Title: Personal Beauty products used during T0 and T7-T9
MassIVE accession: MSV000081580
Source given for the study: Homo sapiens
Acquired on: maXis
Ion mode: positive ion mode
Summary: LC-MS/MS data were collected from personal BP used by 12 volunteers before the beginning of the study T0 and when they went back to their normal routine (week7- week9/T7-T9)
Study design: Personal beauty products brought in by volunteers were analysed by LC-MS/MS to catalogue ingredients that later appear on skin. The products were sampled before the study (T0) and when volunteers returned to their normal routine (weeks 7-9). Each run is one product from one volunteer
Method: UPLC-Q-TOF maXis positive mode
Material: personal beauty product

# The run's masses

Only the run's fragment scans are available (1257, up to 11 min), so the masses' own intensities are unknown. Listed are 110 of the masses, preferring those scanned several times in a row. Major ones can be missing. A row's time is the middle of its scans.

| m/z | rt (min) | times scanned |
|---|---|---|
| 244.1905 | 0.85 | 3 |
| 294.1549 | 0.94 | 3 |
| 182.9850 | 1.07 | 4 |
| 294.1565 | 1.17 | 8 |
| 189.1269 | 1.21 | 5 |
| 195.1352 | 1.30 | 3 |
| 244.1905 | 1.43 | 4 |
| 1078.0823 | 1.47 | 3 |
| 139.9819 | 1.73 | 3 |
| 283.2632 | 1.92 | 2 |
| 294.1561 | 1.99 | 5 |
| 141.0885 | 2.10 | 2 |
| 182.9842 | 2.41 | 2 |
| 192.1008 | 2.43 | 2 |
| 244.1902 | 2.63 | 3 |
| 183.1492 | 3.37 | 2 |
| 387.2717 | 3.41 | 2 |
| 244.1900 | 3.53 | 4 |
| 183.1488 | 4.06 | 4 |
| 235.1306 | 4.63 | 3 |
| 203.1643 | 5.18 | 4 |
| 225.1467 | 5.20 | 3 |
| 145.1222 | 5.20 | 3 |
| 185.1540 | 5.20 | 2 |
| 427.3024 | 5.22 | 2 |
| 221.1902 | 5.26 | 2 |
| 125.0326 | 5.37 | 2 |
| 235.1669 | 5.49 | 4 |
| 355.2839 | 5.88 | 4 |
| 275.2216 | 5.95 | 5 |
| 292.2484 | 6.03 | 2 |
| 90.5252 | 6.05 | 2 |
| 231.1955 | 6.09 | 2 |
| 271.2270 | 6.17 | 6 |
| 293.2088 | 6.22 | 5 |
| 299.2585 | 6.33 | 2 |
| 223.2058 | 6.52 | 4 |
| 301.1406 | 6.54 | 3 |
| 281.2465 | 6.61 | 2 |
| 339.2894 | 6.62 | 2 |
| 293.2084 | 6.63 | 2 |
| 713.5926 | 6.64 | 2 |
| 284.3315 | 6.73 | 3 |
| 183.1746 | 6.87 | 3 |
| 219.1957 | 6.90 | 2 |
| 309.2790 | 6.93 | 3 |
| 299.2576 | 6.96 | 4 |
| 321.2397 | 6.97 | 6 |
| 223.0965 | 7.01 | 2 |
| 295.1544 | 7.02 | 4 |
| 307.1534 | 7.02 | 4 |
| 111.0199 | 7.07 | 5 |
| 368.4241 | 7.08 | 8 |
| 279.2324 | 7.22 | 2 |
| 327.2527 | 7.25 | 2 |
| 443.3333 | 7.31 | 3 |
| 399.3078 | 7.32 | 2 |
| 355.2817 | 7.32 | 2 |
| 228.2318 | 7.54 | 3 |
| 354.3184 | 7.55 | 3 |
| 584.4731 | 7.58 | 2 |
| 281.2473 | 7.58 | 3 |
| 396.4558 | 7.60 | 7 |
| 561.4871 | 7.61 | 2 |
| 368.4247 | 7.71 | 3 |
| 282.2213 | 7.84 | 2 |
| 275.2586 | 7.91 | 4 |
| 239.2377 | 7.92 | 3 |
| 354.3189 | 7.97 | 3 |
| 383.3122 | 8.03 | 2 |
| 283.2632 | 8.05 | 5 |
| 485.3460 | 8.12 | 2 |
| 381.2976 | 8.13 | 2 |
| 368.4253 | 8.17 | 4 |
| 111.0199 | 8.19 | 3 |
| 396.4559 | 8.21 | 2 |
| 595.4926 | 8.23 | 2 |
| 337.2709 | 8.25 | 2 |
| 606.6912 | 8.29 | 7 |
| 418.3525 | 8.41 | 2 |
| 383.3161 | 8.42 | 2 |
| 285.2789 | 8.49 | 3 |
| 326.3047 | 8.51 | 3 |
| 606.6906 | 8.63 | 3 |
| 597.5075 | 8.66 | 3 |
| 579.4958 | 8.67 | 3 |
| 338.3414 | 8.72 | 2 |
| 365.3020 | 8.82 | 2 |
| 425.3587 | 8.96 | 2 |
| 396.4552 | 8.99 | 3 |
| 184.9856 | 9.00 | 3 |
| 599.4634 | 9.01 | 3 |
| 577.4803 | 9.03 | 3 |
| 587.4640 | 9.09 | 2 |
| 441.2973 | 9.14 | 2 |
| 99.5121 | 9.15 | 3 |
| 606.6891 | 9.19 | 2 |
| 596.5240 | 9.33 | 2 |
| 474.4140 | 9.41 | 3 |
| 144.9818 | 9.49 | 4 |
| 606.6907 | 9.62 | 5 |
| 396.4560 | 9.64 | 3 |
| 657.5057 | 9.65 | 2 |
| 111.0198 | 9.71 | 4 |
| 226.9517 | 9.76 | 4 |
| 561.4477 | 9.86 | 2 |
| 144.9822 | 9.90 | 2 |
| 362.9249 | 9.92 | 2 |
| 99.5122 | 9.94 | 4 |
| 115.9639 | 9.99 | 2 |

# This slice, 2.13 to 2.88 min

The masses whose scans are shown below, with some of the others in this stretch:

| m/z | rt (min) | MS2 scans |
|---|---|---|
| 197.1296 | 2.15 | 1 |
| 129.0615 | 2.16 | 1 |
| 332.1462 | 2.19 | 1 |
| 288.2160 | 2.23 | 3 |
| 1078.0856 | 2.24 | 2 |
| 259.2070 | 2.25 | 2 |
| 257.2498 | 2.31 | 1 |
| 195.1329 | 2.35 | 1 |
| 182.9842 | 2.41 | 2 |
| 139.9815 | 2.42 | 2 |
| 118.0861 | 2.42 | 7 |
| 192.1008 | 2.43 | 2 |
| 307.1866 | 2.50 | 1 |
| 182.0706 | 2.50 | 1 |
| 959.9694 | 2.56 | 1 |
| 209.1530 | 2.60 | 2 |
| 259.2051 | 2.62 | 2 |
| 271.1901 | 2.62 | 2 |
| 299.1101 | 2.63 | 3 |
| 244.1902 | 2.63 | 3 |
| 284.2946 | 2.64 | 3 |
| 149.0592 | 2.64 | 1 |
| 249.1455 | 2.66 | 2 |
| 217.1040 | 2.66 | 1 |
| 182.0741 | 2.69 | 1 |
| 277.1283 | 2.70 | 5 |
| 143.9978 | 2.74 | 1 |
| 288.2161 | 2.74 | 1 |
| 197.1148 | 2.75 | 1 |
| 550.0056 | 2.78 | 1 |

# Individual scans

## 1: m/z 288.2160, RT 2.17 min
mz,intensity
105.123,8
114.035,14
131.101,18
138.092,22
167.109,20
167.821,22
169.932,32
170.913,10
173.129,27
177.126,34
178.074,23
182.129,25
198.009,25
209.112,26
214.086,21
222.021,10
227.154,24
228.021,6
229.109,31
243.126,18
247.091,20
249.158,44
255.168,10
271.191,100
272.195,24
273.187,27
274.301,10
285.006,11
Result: Ion formula probably C15H30NO4+. Much of the strong signal is not assigned to this ion.

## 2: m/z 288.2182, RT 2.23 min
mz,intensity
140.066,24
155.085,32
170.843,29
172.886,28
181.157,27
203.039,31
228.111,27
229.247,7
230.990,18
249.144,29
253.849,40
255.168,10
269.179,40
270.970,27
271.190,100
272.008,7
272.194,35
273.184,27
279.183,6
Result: Ion formula probably C15H30NO4+. A better scan would help confirm this. Much of the strong signal is not assigned to this ion.

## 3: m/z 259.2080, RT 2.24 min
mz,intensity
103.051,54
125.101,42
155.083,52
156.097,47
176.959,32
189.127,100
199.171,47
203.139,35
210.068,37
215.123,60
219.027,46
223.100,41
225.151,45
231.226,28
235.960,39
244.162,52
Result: Ion formula probably C18H27O+. A better scan would help confirm this. Much of the strong signal is not assigned to this ion.

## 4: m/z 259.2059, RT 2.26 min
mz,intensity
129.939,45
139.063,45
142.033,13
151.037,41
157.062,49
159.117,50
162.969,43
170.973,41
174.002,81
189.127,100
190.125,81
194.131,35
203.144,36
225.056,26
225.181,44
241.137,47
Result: Neutral losses: C4H8 to 203.144. Low-mass fragments fit 159.117 C12H15+. No formula scored well. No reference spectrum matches.

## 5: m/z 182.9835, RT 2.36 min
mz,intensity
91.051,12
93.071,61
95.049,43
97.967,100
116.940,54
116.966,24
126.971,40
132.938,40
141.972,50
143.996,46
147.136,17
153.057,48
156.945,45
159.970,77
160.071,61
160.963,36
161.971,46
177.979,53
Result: Reads as inorganic or metal-containing ion. A better scan would help confirm this.

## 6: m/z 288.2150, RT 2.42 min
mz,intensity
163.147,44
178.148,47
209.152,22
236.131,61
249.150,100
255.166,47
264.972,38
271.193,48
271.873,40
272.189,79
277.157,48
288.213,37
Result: Ion formula probably C15H30NO4+. Much of the strong signal is not assigned to this ion.

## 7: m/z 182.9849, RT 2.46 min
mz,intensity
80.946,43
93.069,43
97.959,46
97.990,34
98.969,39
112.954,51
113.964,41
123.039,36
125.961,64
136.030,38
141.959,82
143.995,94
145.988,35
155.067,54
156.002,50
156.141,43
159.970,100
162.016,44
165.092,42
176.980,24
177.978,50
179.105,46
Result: Reads as inorganic or metal-containing ion. A better scan would help confirm this.

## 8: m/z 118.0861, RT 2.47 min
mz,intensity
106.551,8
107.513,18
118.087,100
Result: Ion formula probably C5H12NO2+. A better scan would help confirm this.

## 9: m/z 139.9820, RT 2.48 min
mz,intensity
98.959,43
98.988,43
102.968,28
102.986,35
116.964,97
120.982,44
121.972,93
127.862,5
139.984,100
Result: Reads as inorganic or metal-containing ion. A better scan would help confirm this.

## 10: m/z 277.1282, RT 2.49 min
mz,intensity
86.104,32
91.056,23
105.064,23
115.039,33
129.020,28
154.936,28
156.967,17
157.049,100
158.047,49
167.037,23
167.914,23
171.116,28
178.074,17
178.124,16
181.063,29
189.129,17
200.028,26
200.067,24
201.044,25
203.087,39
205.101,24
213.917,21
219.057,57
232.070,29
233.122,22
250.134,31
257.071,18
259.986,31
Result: [M+H]+ of C12H20O7; best candidate, uncertain: Triethyl citrate, CCOC(=O)CC(O)(CC(=O)OCC)C(=O)OCC. Much of the strong signal is not assigned to this ion.

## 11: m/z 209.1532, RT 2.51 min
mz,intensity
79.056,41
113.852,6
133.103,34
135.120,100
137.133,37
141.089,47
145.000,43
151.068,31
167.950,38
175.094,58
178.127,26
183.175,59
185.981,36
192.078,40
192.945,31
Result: Ion formula probably C13H21O2+. A better scan would help confirm this. Much of the strong signal is not assigned to this ion.

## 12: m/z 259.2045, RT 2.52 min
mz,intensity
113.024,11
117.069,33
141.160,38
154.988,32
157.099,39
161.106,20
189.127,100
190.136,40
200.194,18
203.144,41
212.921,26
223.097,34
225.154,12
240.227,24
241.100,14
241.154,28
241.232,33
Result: Ion formula probably C18H27O+. A better scan would help confirm this. Much of the strong signal is not assigned to this ion.

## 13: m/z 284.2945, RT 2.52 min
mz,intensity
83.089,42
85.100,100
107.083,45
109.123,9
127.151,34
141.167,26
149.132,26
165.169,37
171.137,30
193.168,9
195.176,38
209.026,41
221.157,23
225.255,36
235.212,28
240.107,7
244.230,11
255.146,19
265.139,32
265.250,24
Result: Ion formula probably C18H38NO+. Much of the strong signal is not assigned to this ion.

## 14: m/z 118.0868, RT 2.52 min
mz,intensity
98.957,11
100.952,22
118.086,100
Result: Ion formula probably C5H12NO2+. A better scan would help confirm this.

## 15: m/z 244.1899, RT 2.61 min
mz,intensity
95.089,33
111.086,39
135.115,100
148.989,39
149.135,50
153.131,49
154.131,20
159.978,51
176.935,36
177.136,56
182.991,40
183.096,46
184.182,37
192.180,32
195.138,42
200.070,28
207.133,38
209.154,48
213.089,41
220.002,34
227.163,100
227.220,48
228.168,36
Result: Ion formula probably C13H26NO3+. Much of the strong signal is not assigned to this ion.

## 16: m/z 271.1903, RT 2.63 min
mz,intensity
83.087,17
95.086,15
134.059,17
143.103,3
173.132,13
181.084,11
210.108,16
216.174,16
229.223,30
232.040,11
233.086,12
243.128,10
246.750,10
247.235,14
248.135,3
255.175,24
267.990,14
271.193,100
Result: Ion formula probably C15H27O4+. This ion alone may not settle the call.

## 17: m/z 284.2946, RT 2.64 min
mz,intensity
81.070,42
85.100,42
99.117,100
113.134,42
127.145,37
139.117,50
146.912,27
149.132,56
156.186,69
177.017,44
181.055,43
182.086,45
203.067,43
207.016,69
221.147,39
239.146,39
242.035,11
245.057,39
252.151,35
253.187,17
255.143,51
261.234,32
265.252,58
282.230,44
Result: The ion is C18H38NO+. Much of the strong signal is not assigned to this ion.

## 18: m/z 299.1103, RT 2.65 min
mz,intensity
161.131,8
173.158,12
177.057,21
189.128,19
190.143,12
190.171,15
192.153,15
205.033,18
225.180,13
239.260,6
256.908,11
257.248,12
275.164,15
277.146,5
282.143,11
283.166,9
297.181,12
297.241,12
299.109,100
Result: The ion is C12H20NaO7+. This ion alone may not settle the call. Much of the strong signal is not assigned to this ion.

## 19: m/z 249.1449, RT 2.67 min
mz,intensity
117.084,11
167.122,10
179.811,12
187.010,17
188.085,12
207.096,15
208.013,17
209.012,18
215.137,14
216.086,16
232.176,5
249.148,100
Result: Ion formula probably C13H22NaO3+. This ion alone may not settle the call. Much of the strong signal is not assigned to this ion.

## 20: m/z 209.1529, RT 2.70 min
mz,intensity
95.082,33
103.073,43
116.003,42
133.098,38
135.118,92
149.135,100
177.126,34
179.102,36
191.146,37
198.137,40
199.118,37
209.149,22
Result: Ion formula probably C13H21O2+. Much of the strong signal is not assigned to this ion.

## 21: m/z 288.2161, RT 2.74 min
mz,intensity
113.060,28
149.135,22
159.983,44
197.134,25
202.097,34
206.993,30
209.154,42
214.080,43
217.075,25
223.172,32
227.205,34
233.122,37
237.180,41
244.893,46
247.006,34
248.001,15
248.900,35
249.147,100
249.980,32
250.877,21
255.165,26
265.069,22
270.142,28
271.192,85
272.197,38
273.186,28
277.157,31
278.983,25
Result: Ion formula probably C15H30NO4+. Much of the strong signal is not assigned to this ion.

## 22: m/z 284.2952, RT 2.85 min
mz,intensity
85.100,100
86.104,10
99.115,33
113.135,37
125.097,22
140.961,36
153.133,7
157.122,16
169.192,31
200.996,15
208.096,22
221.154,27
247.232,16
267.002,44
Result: The ion is C18H38NO+. Much of the strong signal is not assigned to this ion.

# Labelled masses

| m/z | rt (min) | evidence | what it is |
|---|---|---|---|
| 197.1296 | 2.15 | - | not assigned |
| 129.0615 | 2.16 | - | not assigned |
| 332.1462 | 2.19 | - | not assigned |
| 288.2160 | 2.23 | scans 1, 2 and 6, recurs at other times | tentatively C15H30NO4+ (the spectrum may be mixed) (perhaps background, or a peak's tail) |
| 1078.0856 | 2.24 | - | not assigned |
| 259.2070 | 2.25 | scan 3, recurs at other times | tentatively C18H27O+ (the spectrum may be mixed) (perhaps background, or a peak's tail) |
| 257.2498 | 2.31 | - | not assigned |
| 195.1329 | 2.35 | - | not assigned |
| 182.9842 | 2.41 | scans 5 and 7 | probably an inorganic or metal-containing ion |
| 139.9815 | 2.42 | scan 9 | probably an inorganic or metal-containing ion |
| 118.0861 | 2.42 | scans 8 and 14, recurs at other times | tentatively C5H12NO2+ (perhaps background, or a peak's tail) |
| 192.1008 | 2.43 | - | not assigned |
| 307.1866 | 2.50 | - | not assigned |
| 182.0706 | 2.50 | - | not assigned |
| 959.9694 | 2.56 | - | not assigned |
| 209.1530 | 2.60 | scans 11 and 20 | tentatively C13H21O2+ (the spectrum may be mixed) |
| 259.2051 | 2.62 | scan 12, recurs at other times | tentatively C18H27O+ (the spectrum may be mixed) (perhaps background, or a peak's tail) |
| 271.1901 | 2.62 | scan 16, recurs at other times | tentatively C15H27O4+ (perhaps background, or a peak's tail) |
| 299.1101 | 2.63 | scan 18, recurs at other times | probably C12H20NaO7+ (the spectrum may be mixed) (perhaps background, or a peak's tail) |
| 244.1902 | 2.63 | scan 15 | tentatively C13H26NO3+ (the spectrum may be mixed) |
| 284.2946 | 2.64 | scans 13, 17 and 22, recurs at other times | tentatively C18H38NO+ (the spectrum may be mixed) (perhaps background, or a peak's tail) |
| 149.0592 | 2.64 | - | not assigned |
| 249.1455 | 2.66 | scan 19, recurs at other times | tentatively C13H22NaO3+ (the spectrum may be mixed) (perhaps background, or a peak's tail) |
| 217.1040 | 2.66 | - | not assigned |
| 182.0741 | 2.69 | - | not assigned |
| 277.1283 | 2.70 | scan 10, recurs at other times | tentatively Triethyl citrate, C12H20O7 [M+H]+ (the spectrum may be mixed), usually a lab contaminant (perhaps background, or a peak's tail) |
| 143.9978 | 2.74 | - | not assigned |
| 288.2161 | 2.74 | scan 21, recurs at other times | tentatively C15H30NO4+ (the spectrum may be mixed) (perhaps background, or a peak's tail) |
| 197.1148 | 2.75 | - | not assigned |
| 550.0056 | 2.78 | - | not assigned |